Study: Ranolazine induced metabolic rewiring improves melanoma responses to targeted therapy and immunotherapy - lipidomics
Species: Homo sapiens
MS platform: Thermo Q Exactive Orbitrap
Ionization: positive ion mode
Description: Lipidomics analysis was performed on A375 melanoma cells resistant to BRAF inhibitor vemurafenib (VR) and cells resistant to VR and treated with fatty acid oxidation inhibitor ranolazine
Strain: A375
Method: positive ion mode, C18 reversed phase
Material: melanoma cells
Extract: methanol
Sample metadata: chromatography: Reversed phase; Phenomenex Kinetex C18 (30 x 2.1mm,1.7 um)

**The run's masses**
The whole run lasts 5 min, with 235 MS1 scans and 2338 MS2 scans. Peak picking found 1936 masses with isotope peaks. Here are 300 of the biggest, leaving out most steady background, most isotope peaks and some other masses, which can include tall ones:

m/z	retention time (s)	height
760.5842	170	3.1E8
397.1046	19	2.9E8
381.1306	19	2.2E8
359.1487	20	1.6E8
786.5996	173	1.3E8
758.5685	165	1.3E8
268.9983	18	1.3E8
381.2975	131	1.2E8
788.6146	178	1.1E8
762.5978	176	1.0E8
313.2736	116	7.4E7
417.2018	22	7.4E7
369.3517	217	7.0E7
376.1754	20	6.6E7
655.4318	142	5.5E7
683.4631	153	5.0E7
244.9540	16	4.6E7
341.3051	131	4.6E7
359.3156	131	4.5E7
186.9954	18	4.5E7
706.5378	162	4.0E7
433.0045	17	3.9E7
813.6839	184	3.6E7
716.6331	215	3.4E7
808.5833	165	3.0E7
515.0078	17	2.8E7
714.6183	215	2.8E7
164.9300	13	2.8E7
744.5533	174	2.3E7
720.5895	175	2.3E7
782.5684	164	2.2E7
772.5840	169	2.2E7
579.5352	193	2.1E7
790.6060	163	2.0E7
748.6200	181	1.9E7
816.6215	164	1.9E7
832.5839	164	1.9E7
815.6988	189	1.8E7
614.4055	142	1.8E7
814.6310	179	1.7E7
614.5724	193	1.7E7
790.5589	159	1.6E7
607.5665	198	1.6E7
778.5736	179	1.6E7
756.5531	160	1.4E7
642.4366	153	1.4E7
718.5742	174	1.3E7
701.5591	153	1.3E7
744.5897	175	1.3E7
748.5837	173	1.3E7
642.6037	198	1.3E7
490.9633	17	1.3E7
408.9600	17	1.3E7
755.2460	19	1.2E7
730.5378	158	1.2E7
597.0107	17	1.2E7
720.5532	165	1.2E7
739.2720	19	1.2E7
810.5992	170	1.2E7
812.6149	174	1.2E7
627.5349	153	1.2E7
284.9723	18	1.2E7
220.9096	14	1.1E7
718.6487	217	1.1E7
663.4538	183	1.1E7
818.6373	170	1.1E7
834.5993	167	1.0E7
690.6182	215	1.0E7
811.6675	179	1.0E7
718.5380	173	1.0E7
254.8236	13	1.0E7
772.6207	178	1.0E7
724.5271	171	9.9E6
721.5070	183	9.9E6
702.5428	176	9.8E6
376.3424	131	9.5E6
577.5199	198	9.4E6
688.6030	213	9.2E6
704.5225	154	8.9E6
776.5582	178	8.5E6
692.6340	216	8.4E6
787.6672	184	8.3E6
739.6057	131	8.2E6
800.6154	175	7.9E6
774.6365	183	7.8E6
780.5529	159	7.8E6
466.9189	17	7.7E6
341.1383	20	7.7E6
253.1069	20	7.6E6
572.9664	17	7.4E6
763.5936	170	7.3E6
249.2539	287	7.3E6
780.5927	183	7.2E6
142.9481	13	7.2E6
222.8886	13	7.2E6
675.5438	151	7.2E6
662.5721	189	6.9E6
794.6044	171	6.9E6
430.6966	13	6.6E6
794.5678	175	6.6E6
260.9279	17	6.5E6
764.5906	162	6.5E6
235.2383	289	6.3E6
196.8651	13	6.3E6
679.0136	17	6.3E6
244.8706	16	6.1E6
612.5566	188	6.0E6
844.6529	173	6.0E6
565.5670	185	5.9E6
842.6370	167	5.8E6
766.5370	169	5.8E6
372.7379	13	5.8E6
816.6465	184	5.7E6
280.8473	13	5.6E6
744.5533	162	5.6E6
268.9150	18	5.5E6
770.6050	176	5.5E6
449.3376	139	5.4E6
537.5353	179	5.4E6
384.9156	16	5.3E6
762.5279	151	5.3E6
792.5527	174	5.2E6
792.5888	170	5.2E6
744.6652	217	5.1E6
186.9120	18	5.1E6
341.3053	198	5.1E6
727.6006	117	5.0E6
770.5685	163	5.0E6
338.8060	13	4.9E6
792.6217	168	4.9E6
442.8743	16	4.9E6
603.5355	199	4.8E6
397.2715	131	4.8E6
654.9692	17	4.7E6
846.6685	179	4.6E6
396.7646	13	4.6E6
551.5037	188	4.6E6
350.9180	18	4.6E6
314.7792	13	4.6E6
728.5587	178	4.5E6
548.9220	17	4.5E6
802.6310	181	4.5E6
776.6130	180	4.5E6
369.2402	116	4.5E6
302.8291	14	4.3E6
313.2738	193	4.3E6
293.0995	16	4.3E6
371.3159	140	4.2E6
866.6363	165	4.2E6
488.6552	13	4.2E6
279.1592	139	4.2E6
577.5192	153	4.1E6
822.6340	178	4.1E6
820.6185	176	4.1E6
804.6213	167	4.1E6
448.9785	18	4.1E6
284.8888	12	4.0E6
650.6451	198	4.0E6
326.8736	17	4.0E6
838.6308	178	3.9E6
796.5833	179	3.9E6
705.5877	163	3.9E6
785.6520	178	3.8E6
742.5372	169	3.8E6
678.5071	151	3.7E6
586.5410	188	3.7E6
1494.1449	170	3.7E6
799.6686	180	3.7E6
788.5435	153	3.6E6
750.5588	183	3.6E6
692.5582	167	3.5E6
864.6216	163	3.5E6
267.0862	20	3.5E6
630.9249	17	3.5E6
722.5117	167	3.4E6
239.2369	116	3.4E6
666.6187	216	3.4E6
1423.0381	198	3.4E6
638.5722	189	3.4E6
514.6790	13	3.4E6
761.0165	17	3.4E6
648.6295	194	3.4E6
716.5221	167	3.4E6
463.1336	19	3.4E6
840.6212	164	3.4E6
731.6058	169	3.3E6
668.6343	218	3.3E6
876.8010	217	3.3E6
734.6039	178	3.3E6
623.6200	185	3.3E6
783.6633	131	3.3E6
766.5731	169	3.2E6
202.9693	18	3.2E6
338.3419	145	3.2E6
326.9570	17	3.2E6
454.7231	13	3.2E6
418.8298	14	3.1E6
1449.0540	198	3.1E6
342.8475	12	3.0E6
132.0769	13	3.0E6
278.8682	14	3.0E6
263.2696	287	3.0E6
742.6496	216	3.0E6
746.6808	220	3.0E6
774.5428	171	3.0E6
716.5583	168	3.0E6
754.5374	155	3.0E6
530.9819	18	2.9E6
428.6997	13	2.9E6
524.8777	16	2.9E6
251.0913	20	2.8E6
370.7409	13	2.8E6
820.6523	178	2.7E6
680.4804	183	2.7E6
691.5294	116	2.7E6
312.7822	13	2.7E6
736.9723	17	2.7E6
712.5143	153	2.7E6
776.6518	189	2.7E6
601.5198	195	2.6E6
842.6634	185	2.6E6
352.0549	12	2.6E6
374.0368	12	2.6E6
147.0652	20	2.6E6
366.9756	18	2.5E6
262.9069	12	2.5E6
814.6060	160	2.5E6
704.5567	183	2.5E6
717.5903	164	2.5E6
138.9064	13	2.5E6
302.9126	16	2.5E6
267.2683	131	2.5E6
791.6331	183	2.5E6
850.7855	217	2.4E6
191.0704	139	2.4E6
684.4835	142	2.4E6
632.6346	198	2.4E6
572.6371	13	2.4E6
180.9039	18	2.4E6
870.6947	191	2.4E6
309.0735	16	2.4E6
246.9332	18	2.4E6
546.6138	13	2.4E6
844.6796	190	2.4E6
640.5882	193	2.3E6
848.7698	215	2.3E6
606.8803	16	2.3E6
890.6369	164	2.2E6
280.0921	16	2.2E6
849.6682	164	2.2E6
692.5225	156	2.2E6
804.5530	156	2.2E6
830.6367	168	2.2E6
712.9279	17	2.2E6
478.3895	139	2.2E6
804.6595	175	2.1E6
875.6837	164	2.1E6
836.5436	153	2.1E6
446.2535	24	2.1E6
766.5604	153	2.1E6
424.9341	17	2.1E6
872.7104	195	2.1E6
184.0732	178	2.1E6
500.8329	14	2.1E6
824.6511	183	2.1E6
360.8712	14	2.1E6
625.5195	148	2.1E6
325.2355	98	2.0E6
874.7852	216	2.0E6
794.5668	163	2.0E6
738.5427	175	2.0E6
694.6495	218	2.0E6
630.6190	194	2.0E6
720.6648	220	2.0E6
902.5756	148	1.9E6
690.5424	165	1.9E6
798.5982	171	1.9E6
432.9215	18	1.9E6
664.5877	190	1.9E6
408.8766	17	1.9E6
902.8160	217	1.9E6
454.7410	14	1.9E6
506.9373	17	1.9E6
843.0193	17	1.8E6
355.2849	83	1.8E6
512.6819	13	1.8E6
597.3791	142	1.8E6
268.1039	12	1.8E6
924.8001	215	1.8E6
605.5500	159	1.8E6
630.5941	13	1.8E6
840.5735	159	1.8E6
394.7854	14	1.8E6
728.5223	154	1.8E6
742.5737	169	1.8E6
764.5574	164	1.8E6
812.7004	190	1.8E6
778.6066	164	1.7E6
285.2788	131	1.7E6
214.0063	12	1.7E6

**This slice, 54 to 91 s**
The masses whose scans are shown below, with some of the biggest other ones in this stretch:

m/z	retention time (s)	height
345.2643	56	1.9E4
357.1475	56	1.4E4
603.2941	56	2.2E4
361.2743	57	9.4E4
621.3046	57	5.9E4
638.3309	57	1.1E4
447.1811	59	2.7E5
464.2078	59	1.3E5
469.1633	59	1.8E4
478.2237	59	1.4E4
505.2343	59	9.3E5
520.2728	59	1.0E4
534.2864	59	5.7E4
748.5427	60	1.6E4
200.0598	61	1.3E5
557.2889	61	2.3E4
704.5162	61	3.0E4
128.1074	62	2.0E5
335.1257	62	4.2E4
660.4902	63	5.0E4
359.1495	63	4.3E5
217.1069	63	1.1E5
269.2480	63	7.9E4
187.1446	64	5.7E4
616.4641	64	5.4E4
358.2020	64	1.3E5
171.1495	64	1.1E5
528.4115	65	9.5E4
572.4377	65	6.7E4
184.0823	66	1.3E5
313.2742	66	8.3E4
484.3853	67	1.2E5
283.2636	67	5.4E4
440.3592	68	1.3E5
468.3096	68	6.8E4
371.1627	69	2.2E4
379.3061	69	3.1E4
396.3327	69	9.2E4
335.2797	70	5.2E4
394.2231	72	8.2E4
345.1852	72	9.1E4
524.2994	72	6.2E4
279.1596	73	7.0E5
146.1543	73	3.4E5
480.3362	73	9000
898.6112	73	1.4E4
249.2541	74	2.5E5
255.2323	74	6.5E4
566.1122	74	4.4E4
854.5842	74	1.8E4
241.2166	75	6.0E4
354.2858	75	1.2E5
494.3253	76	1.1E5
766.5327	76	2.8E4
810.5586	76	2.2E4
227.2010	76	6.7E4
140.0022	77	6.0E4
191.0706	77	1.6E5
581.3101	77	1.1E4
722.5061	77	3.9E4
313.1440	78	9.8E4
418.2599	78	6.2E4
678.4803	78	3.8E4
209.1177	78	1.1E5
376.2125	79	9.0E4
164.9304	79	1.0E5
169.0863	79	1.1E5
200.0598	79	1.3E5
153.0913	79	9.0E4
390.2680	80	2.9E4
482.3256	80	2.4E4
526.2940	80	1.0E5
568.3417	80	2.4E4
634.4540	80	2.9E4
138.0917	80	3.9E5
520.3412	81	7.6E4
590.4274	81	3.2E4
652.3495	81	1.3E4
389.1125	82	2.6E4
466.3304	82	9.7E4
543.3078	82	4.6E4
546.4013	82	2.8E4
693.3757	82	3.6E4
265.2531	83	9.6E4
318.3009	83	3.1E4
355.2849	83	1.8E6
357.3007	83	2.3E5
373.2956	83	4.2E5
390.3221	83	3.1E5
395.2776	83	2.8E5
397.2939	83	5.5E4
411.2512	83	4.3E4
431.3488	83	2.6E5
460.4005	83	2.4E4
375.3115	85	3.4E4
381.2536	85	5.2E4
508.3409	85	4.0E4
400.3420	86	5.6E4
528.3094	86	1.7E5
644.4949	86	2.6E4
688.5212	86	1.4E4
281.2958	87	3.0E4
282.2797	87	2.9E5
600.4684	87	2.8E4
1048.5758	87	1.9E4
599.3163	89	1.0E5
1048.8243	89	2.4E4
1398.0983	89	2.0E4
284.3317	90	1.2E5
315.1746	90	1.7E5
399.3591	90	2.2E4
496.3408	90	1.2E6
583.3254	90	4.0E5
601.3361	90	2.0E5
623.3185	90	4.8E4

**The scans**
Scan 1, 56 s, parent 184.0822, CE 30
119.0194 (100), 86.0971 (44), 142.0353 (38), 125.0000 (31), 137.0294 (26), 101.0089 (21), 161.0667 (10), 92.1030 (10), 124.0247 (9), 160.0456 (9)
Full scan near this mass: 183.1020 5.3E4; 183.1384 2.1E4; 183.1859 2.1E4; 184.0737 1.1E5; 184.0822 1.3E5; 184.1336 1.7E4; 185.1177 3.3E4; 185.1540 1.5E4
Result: Mass differences fit C3H6 to 142.0353. The spectrum may be mixed.

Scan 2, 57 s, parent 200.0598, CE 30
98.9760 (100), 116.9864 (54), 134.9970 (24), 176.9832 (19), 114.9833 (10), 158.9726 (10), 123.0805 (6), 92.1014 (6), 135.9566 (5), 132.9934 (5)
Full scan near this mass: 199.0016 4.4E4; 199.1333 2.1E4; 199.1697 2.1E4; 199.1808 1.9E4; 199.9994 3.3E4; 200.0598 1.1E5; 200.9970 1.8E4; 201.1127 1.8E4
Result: Reads as calcium adduct ion (CaC7H14NO3+).

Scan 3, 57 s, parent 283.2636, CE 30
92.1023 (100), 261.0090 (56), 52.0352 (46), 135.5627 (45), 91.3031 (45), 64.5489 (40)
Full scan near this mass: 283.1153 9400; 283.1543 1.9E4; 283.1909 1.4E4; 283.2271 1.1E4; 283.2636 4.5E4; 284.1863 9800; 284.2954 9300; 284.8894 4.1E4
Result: Ion formula probably C18H35O2+. Some main peaks are unassigned, so the spectrum may be mixed. The spectrum may be mixed.

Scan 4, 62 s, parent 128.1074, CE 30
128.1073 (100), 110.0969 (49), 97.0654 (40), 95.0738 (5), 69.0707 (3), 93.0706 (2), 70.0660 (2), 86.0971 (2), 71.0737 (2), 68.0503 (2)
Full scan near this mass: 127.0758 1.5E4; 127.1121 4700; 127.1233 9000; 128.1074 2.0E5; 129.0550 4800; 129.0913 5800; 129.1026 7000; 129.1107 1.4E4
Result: The ion is C7H14NO+.
Peak assignments:
128.1073 C7H14NO+ precursor
110.0969 C7H12N+
97.0654 C6H9O+
93.0706 C7H9+
86.0971 C5H12N+
70.0660 C4H8N+
69.0707 C5H9+

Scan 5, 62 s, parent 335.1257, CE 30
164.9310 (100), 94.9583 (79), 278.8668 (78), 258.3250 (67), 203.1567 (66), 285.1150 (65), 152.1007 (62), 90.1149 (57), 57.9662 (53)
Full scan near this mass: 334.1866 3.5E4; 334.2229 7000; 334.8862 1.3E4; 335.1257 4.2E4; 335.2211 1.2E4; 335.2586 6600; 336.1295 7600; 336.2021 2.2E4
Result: The ion is C19H20NaO4+. Another ion of the same compound would help confirm this. Some main peaks are unassigned, so the spectrum may be mixed.

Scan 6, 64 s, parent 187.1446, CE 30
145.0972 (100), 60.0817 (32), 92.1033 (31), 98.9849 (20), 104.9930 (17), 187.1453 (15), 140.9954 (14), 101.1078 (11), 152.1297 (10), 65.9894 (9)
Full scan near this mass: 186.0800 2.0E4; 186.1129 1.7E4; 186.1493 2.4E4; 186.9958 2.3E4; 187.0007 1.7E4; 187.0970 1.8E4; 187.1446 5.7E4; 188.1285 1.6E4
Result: The ion is C9H19N2O2+. Another ion of the same compound would help confirm this.
Peak assignments:
187.1453 C9H19N2O2+ precursor
145.0972 C6H13N2O2+
101.1078 C5H13N2+
60.0817 C3H10N+

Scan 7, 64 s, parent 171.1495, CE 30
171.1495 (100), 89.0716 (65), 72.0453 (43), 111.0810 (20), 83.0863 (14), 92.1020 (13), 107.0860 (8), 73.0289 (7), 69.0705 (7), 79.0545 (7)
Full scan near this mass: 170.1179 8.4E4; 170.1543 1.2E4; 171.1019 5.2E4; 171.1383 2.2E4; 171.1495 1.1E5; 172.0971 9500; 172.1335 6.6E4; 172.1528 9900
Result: Ion C9H19N2O+, likely [M+H]+ of C9H18N2O; structure open.
Candidates for C9H18N2O [M+H]+, with the chance of each:
3-Cyclohexyl-1,1-dimethylurea, CN(C)C(=O)NC1CCCCC1 (0.35)
not listed (0.65)
Peak assignments:
171.1495 C9H19N2O+ precursor
111.0810 C7H11O+
107.0860 C8H11+
89.0716 C3H9N2O+
83.0863 C6H11+
79.0545 C6H7+
72.0453 C3H6NO+
69.0705 C5H9+

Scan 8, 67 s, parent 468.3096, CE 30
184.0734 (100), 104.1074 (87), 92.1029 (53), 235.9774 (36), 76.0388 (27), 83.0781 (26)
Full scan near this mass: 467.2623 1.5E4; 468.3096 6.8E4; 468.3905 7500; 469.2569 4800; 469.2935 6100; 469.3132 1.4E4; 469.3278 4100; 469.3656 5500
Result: [M+H]+ of LPC 14:0, C22H46NO7P (rule-based lipid annotation).
Peak assignments:
184.0734 C5H15NO4P+
104.1074 C5H14NO+
76.0388 C2H6NO2+

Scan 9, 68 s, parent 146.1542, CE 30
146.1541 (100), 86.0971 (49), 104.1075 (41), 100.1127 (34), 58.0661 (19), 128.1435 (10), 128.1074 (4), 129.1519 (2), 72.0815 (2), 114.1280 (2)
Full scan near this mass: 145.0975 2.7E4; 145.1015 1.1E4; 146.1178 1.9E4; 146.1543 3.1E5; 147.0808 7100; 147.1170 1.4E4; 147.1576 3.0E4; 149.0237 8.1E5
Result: Ion C8H20NO+, likely [M+H]+ of C8H19NO; structure open. Likely class: Organonitrogen compounds.
Candidates for C8H19NO [M+H]+, with the chance of each:
N-ethyl-N-propylpropan-1-amine oxide, CCC[N+]([O-])(CC)CCC (0.31)
CCCC[N+](C)([O-])CCC (in silico) (0.06)
not listed (0.63)
Peak assignments:
146.1541 C8H20NO+ precursor
128.1435 C8H18N+
114.1280 C7H16N+
104.1075 C5H14NO+
100.1127 C6H14N+
86.0971 C5H12N+
72.0815 C4H10N+
58.0661 C3H8N+

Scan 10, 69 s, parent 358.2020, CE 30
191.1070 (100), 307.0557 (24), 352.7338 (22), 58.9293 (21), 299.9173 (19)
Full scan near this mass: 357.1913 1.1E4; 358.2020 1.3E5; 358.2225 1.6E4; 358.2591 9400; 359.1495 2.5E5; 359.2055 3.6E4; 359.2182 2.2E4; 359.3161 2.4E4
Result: The ion is C21H28NO4+.
Peak assignments:
191.1070 C12H15O2+

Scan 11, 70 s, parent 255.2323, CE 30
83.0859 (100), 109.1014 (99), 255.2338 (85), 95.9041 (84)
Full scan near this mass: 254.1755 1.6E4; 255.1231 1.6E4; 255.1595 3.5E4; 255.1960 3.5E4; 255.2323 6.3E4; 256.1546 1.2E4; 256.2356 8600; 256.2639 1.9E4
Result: The ion is C16H31O2+.
Candidates for C16H30O2 [M+H]+, with the chance of each:
11Z-Tetradecenyl acetate, CCC=CCCCCCCCCCCOC(C)=O (0.35)
12E-Tetradecenyl acetate, CC=CCCCCCCCCCCCOC(C)=O (0.09)
5-hexadecanolide, CCCCCCCCCCCC1CCCC(=O)O1 (0.07)
not listed (0.49)
Peak assignments:
255.2338 C16H31O2+ precursor
109.1014 C8H13+
83.0859 C6H11+

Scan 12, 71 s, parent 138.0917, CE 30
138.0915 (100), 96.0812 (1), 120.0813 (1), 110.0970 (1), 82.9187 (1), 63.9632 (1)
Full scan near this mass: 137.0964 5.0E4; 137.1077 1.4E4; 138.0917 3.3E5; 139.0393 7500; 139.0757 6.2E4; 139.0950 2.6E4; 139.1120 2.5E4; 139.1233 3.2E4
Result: The ion is C8H12NO+.
Candidates for C8H11NO [M+H]+, with the chance of each:
1,2,3,4,5,6-hexahydro-7H-cyclopenta[b]pyridin-7-one, O=C1CCC2=C1NCCC2 (0.27)
1,2,3,3a,4,5-hexahydroindol-6-one, O=C1C=C2NCCC2CC1 (0.06)
1-azabicyclo[5.2.0]non-3-en-9-one, O=C1CC2CCC=CCN12 (0.04)
not listed (0.63)
Peak assignments:
138.0915 C8H12NO+ precursor
120.0813 C8H10N+
110.0970 C7H12N+
96.0812 C6H10N+

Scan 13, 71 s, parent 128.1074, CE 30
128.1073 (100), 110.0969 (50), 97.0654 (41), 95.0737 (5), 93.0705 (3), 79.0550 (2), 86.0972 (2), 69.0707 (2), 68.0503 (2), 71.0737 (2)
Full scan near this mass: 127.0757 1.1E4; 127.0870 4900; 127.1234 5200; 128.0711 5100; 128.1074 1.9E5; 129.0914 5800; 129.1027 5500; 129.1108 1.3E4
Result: Ion C7H14NO+, likely [M+H]+ of C7H13NO; structure open.
Candidates for C7H13NO [M+H]+, with the chance of each:
5-methyliminohexan-2-one, CN=C(C)CCC(C)=O (0.21)
not listed (0.79)
Peak assignments:
128.1073 C7H14NO+ precursor
110.0969 C7H12N+
97.0654 C6H9O+
93.0705 C7H9+
86.0972 C5H12N+
79.0550 C6H7+
69.0707 C5H9+
68.0503 C4H6N+

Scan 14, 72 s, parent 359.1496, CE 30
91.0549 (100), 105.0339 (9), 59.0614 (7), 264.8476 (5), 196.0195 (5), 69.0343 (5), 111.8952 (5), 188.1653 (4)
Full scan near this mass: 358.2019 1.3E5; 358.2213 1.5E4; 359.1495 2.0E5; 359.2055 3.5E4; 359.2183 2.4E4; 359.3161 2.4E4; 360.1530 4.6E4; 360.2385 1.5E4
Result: Ion C20H23O6+, likely [M+H]+ of C20H22O6; structure open.
Peak assignments:
105.0339 C7H5O+
91.0549 C7H7+
69.0343 C4H5O+

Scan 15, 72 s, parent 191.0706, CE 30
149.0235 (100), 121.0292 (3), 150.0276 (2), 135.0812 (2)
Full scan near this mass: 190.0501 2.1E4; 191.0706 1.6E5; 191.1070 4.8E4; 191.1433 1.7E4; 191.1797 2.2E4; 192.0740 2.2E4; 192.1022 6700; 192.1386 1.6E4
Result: The ion is C11H11O3+.
Candidates for C11H12O4 [M+H-H2O]+, with the chance of each:
2-propoxycarbonylbenzoic acid, CCCOC(=O)c1ccccc1C(=O)O (0.19)
not listed (0.81)
Peak assignments:
149.0235 C8H5O3+

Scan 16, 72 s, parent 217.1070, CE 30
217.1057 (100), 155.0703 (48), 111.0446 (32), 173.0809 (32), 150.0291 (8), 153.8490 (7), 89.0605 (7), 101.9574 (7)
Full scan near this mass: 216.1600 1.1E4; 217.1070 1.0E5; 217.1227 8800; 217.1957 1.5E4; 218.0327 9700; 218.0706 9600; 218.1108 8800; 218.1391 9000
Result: By mass alone: 111.0446 C6H7O2+, 89.0605 C4H9O2+.

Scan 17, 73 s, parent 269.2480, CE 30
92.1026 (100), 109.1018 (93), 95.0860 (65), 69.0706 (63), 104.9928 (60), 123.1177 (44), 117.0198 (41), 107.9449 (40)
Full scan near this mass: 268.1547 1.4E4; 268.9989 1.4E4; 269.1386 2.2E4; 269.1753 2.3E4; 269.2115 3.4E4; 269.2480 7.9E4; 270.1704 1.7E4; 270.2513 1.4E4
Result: The ion is C17H33O2+. This scan alone may not settle the call. The spectrum may be mixed.
Peak assignments:
123.1177 C9H15+
109.1018 C8H13+
95.0860 C7H11+
69.0706 C5H9+

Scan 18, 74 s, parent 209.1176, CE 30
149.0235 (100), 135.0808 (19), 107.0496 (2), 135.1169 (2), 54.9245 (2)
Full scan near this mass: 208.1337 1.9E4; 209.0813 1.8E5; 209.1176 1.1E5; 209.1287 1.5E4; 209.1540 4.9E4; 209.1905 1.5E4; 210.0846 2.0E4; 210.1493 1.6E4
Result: The ion is C12H17O3+. This scan alone may not settle the call. Some main peaks are unassigned, so the spectrum may be mixed. The spectrum may be mixed.

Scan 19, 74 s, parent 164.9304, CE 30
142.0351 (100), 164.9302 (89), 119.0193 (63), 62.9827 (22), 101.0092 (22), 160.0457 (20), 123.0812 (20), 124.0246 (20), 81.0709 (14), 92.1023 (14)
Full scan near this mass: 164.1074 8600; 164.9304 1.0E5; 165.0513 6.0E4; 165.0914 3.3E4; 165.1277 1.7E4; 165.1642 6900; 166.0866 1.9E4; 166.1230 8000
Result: Unknown. The spectrum may be mixed.

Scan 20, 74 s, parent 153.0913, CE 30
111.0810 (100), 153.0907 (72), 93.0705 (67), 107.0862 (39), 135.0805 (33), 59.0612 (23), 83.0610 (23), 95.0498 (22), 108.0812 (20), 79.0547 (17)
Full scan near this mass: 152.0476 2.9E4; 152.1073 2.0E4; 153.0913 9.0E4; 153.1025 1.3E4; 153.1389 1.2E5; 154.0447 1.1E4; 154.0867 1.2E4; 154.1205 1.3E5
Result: The ion is C9H13O2+.
Peak assignments:
153.0907 C9H13O2+ precursor
135.0805 C9H11O+
111.0810 C7H11O+
107.0862 C8H11+
95.0498 C6H7O+
93.0705 C7H9+
79.0547 C6H7+

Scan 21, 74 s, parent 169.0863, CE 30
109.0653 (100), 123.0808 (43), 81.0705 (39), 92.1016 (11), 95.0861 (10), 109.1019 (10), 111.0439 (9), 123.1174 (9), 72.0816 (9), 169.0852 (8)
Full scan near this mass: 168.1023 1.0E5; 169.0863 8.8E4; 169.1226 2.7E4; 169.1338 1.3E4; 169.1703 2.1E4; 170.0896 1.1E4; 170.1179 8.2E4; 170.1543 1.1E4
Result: Ion C9H13O3+, likely [M+H]+ of C9H12O3; structure open.
Candidates for C9H12O3 [M+H]+, with the chance of each:
3-methyl-2-(3-oxobutyl)-2H-furan-5-one, CC(=O)CCC1OC(=O)C=C1C (0.40)
3,5-dimethyl-5-(2-oxopropyl)furan-2-one, CC(=O)CC1(C)C=C(C)C(=O)O1 (0.10)
CC(=O)CCC1=C(C)COC1=O (in silico) (0.05)
not listed (0.45)
Peak assignments:
169.0852 C9H13O3+ precursor
123.0808 C8H11O+
111.0439 C6H7O2+
109.0653 C7H9O+
95.0861 C7H11+
81.0705 C6H9+

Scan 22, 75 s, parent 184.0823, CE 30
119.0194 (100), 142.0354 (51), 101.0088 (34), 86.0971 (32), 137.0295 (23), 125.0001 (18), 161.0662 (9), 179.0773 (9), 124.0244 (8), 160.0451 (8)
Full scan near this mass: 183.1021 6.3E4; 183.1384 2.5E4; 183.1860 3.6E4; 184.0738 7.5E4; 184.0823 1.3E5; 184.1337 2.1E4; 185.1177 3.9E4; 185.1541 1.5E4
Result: Mass differences fit C3H6 to 142.0354. The spectrum may be mixed.

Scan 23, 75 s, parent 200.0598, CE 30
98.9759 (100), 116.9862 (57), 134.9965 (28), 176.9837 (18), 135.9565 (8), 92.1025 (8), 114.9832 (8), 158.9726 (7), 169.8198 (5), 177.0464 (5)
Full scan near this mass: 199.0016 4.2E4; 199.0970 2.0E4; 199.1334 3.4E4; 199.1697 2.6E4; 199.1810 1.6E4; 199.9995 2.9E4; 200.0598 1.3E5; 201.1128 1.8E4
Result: Reads as calcium adduct ion (CaC7H14NO3+).

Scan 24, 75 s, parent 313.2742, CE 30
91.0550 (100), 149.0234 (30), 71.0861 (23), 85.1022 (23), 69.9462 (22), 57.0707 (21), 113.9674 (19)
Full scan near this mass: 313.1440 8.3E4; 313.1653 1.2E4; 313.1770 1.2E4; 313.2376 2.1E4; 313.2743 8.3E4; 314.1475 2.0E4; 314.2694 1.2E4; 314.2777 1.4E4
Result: A weak lead: MG 16:0, C19H38O4, [M+H-H2O]+. The spectrum may be mixed.
Peak assignments:
91.0550 C7H7+
85.1022 C6H13+
71.0861 C5H11+
57.0707 C4H9+

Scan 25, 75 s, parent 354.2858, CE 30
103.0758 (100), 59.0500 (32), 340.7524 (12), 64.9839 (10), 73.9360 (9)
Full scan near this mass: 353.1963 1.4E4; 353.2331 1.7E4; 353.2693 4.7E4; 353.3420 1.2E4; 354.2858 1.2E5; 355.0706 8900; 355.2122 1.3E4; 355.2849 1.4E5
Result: Ion formula probably C17H40NO6+. Likely class: Organooxygen compounds. This scan alone may not settle the call.
Candidates for C17H36O6 [M+NH4]+, with the chance of each:
CCCCCCOCCOCCOCCOCCOCCOC (0.14)
not listed (0.86)
Peak assignments:
103.0758 C5H11O2+
59.0500 C3H7O+

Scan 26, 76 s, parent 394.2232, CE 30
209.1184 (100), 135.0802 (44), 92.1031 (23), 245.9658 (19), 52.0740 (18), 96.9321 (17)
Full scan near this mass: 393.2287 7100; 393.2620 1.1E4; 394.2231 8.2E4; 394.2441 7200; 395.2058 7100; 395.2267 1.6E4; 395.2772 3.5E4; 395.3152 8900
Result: Likely Bisphenol A bis(2,3-dihydroxypropyl) ether, CC(C)(c1ccc(OCC(O)CO)cc1)c1ccc(OCC(O)CO)cc1 (C21H28O6, [M+NH4]+). Likely class: Benzene and substituted derivatives. This scan alone may not settle the call.
Candidates for C21H28O6 [M+NH4]+, with the chance of each:
Bisphenol A bis(2,3-dihydroxypropyl) ether, CC(C)(c1ccc(OCC(O)CO)cc1)c1ccc(OCC(O)CO)cc1 (0.84)
not listed (0.16)
Peak assignments:
209.1184 C12H17O3+ (piece *C(C)(C)c1ccc(OCC(O)CO)cc1)
135.0802 C9H11O+

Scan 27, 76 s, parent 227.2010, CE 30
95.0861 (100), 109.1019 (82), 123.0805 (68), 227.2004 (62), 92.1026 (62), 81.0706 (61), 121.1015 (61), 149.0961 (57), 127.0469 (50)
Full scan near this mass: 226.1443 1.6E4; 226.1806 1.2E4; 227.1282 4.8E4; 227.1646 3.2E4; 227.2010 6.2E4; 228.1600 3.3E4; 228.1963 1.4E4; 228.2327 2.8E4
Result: Ion C14H27O2+, likely [M+H]+ of C14H26O2; structure open. The spectrum may be mixed.
Peak assignments:
227.2004 C14H27O2+ precursor
123.0805 C8H11O+
121.1015 C9H13+
109.1019 C8H13+
95.0861 C7H11+
81.0706 C6H9+

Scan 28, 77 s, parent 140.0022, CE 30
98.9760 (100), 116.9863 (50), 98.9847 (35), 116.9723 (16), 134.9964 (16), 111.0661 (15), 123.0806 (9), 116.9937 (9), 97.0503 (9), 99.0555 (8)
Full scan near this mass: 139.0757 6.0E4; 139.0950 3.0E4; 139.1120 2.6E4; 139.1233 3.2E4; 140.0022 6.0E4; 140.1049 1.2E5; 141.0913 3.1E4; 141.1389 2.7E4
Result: Likely inorganic or metal-containing ion. This scan alone may not settle the call. The spectrum may be mixed.

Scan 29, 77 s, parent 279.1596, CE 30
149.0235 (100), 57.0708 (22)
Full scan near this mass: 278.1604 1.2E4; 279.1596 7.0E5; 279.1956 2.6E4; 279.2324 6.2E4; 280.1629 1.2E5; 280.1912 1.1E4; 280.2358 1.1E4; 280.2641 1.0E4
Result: [M+H]+ of C16H22O4; a weak lead is Diisobutyl phthalate, CC(C)COC(=O)c1ccccc1C(=O)OCC(C)C or something close to it.
Peak assignments:
149.0235 C8H5O3+
57.0708 C4H9+

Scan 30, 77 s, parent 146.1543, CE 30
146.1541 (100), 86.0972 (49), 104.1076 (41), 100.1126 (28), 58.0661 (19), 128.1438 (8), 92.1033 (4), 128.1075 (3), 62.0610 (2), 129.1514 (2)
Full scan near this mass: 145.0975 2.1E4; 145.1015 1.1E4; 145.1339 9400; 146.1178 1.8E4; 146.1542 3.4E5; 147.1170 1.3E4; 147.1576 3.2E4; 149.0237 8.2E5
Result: Ion C8H20NO+, likely [M+H]+ of C8H19NO; structure open. Likely class: Organonitrogen compounds.
Candidates for C8H19NO [M+H]+, with the chance of each:
N-ethyl-N-propylpropan-1-amine oxide, CCC[N+]([O-])(CC)CCC (0.31)
CCCC[N+](C)([O-])CCC (in silico) (0.06)
not listed (0.63)
Peak assignments:
146.1541 C8H20NO+ precursor
128.1438 C8H18N+
104.1076 C5H14NO+
100.1126 C6H14N+
86.0972 C5H12N+
62.0610 C2H8NO+
58.0661 C3H8N+

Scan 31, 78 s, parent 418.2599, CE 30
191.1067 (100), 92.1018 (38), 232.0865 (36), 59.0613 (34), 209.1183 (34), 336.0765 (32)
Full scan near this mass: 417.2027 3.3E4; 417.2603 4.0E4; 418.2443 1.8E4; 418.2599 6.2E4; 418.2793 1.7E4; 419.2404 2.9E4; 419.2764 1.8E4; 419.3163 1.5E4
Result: The ion is C24H36NO5+. This scan alone may not settle the call. Some main peaks are unassigned, so the spectrum may be mixed.

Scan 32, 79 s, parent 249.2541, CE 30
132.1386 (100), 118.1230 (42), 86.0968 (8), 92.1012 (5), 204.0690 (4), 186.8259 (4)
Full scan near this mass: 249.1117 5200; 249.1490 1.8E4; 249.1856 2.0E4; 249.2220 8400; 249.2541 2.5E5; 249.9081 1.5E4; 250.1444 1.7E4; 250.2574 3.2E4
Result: By mass alone: 132.1386 C7H18NO+, 118.1230 C6H16NO+.

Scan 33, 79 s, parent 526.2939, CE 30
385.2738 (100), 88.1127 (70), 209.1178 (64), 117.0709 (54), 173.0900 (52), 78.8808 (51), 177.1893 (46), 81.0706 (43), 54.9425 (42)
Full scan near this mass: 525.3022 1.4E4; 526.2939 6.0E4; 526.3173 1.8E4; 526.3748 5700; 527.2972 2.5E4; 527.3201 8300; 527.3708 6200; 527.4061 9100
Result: Fragments are those of a lysophosphatidylethanolamine. Mass fits LPE 22:6, C27H44NO7P, as [M+H]+. Double-bond position and branching are not determined.
Peak assignments:
209.1178 C12H17O3+
117.0709 C9H9+
88.1127 C5H14N+
81.0706 C6H9+

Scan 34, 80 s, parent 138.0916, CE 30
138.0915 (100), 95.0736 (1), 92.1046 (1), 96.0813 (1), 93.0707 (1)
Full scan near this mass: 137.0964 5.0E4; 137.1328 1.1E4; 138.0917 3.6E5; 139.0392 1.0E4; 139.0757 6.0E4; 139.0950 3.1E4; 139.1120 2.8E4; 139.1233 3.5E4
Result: Ion formula probably C8H12NO+.
Peak assignments:
138.0915 C8H12NO+ precursor
96.0813 C6H10N+
93.0707 C7H9+

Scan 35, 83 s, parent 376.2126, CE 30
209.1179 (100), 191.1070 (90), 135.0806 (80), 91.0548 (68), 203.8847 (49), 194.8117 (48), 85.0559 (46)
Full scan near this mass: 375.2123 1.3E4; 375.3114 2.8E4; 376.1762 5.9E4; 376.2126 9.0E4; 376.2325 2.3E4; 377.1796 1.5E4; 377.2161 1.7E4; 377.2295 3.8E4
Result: Likely Bisphenol A (2,3-dihydroxypropyl) glycidyl ether, CC(C)(c1ccc(OCC(O)CO)cc1)c1ccc(OCC2CO2)cc1 or a close isomer (C21H26O5, [M+NH4]+). The spectrum may be mixed.
Candidates for C21H26O5 [M+NH4]+, with the chance of each:
Bisphenol A (2,3-dihydroxypropyl) glycidyl ether, CC(C)(c1ccc(OCC(O)CO)cc1)c1ccc(OCC2CO2)cc1 (0.30)
not listed (0.70)
Peak assignments:
209.1179 C12H17O3+
191.1070 C12H15O2+
135.0806 C9H11O+
91.0548 C7H7+

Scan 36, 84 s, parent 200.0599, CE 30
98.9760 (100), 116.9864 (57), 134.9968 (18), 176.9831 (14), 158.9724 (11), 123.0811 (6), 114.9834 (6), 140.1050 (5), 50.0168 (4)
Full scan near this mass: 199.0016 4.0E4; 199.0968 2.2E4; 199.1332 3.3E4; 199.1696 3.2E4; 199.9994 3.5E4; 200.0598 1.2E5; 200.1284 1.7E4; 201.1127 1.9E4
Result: Reads as calcium adduct ion (CaC7H14NO3+).

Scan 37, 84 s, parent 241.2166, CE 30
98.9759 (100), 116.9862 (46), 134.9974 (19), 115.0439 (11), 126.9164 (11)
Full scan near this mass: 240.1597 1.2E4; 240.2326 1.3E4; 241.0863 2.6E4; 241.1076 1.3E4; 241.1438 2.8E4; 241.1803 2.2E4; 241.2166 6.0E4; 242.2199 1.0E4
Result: Ion formula probably C15H29O2+. Some main peaks are unassigned, so the spectrum may be mixed. The spectrum may be mixed.

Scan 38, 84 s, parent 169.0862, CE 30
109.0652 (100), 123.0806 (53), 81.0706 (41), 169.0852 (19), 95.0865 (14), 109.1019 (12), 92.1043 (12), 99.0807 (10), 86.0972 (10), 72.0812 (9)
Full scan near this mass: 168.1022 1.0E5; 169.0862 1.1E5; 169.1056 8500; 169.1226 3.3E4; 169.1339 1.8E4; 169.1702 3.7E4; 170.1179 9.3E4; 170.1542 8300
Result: Mass differences fit CH2O2 to 123.0806, C2H4O2 to 109.0652. By mass alone: 109.1019 C8H13+, 109.0652 C7H9O+, 99.0807 C6H11O+, 95.0865 C7H11+, 81.0706 C6H9+. The spectrum may be mixed.

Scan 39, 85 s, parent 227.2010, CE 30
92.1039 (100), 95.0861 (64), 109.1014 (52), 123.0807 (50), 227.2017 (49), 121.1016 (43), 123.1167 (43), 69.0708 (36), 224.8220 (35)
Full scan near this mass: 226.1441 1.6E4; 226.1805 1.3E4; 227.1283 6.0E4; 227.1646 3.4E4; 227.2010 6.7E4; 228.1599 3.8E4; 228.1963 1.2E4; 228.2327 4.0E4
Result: Ion C14H27O2+, likely [M+H]+ of C14H26O2; structure open. The spectrum may be mixed.
Candidates for C14H26O2 [M+H]+, with the chance of each:
9E-Dodecenyl acetate, CCC=CCCCCCCCCOC(C)=O (0.09)
not listed (0.91)
Peak assignments:
227.2017 C14H27O2+ precursor
123.1167 C9H15+
123.0807 C8H11O+
121.1016 C9H13+
109.1014 C8H13+
95.0861 C7H11+
69.0708 C5H9+

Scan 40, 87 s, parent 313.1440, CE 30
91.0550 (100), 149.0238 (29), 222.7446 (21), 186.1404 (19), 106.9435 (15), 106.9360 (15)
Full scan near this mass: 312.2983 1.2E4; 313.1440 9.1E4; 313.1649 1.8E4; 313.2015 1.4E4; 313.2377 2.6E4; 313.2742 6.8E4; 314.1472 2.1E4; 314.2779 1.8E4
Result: [M+H]+ of C19H20O4; a weak lead is Benzyl butyl phthalate, CCCCOC(=O)c1ccccc1C(=O)OCc1ccccc1 or something close to it. Likely class: Benzene and substituted derivatives. The spectrum may be mixed.
Peak assignments:
186.1404 C14H18+•
149.0238 C8H5O3+
91.0550 C7H7+

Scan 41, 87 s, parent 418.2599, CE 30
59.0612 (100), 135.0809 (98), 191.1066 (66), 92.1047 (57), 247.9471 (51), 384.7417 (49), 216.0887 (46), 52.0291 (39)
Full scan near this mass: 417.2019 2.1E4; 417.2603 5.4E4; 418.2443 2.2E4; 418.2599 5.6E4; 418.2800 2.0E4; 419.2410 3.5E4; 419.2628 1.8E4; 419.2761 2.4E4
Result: Ion formula probably C24H36NO5+. This scan alone may not settle the call. Some main peaks are unassigned, so the spectrum may be mixed. The spectrum may be mixed.

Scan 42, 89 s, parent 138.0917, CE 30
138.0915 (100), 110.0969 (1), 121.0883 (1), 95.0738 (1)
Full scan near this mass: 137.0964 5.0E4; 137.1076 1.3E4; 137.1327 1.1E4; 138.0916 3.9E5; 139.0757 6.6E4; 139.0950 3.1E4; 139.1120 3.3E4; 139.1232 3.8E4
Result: The ion is C8H12NO+.
Peak assignments:
138.0915 C8H12NO+ precursor
121.0883 C8H11N+•
110.0969 C7H12N+

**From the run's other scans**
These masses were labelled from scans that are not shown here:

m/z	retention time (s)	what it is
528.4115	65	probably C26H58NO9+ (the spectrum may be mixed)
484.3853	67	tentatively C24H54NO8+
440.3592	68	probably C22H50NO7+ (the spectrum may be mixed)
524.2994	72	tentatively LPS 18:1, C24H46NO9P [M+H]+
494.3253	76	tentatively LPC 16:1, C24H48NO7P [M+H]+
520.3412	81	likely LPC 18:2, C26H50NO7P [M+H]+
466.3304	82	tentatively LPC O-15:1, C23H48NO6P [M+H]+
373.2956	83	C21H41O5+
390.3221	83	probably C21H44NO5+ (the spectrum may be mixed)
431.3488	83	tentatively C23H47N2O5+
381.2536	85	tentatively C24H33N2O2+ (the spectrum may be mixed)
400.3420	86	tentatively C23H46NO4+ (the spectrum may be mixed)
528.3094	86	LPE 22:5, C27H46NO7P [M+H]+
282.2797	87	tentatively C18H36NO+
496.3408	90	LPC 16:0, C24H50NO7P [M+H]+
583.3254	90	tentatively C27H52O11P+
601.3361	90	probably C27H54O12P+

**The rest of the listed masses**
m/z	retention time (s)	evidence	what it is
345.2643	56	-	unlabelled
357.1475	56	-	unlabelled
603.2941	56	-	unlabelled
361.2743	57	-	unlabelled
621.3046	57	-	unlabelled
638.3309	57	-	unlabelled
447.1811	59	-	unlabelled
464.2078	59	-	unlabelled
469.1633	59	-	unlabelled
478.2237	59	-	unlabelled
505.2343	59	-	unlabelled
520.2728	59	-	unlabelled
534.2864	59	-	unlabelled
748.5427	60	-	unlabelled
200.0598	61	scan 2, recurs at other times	probably a calcium adduct ion (perhaps background, or a peak's tail)
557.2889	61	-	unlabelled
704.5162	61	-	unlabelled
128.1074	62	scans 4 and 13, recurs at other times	probably C7H13NO [M+H]+ (perhaps background, or a peak's tail)
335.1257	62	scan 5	probably C19H20NaO4+ (the spectrum may be mixed)
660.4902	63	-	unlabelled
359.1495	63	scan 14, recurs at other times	probably C20H22O6 [M+H]+ (perhaps background, or a peak's tail)
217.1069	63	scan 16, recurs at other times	unlabelled (perhaps background, or a peak's tail)
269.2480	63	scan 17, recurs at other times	probably C17H33O2+ (the spectrum may be mixed) (perhaps background, or a peak's tail)
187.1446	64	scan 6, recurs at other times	probably C9H19N2O2+ (perhaps background, or a peak's tail)
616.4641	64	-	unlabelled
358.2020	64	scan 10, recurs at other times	C21H28NO4+ (perhaps background, or a peak's tail)
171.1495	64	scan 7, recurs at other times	probably C9H18N2O [M+H]+ (perhaps background, or a peak's tail)
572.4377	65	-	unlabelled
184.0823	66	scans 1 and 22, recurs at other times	unlabelled (perhaps background, or a peak's tail)
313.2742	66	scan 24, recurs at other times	tentatively MG 16:0, C19H38O4 [M+H-H2O]+ (the spectrum may be mixed) (perhaps background, or a peak's tail)
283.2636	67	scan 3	tentatively C18H35O2+ (the spectrum may be mixed)
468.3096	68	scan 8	LPC 14:0, C22H46NO7P [M+H]+
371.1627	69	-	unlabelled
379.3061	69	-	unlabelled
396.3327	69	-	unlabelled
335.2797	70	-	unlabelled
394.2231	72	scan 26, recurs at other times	likely Bisphenol A bis(2,3-dihydroxypropyl) ether, C21H28O6 [M+NH4]+, usually a lab contaminant (perhaps background, or a peak's tail)
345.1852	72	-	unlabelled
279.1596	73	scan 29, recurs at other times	tentatively Diisobutyl phthalate or an isomer, C16H22O4 [M+H]+, usually a lab contaminant (perhaps background, or a peak's tail)
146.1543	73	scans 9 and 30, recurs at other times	probably C8H19NO [M+H]+ (perhaps background, or a peak's tail)
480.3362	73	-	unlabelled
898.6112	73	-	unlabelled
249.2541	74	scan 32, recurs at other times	unlabelled (perhaps background, or a peak's tail)
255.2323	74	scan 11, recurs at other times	C16H31O2+ (perhaps background, or a peak's tail)
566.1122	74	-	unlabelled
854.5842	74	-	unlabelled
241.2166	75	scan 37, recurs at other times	tentatively C15H29O2+ (the spectrum may be mixed) (perhaps background, or a peak's tail)
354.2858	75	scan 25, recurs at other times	tentatively C17H40NO6+ (perhaps background, or a peak's tail)
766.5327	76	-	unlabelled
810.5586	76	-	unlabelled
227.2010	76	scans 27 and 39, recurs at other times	probably C14H26O2 [M+H]+ (the spectrum may be mixed) (perhaps background, or a peak's tail)
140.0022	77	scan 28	probably an inorganic or metal-containing ion
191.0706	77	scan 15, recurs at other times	C11H11O3+ (perhaps background, or a peak's tail)
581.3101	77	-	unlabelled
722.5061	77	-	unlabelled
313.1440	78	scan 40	tentatively Benzyl butyl phthalate or an isomer, C19H20O4 [M+H]+ (the spectrum may be mixed), usually a lab contaminant
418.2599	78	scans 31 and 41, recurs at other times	probably C24H36NO5+ (the spectrum may be mixed) (perhaps background, or a peak's tail)
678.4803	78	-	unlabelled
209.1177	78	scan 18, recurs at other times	probably C12H17O3+ (the spectrum may be mixed) (perhaps background, or a peak's tail)
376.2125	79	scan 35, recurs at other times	likely Bisphenol A (2,3-dihydroxypropyl) glycidyl ether or an isomer, C21H26O5 [M+NH4]+ (the spectrum may be mixed), usually a lab contaminant (perhaps background, or a peak's tail)
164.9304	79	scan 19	unlabelled
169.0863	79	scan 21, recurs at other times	probably C9H12O3 [M+H]+ (perhaps background, or a peak's tail)
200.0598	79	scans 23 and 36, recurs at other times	probably a calcium adduct ion (perhaps background, or a peak's tail)
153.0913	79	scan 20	C9H13O2+
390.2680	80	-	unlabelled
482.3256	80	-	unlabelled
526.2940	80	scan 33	LPE 22:6, C27H44NO7P [M+H]+
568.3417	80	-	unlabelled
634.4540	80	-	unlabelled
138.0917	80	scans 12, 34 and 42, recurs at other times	C8H12NO+ (perhaps background, or a peak's tail)
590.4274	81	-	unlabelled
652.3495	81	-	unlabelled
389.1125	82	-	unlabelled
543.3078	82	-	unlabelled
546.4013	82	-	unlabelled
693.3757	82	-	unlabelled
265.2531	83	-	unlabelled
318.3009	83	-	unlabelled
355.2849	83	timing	probably [M+H-H2O]+ of the molecule that gives 373.2956 (C21H40O5)
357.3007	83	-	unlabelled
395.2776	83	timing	probably [M+Na]+ of the molecule that gives 373.2956 (C21H40O5)
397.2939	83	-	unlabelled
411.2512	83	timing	probably [M+K]+ of the molecule that gives 373.2956 (C21H40O5)
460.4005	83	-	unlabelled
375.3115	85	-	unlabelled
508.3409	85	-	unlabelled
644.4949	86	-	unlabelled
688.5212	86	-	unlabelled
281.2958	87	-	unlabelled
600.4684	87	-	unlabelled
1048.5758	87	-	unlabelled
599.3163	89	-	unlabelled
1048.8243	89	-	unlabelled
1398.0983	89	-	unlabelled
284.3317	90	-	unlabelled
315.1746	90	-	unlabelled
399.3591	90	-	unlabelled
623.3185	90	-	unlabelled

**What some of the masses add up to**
- At 83 s, 4 masses probably come from one molecule, C21H40O5: 373.2956 [M+H]+, 395.2776 [M+Na]+, 411.2512 [M+K]+ and 355.2849 [M+H-H2O]+.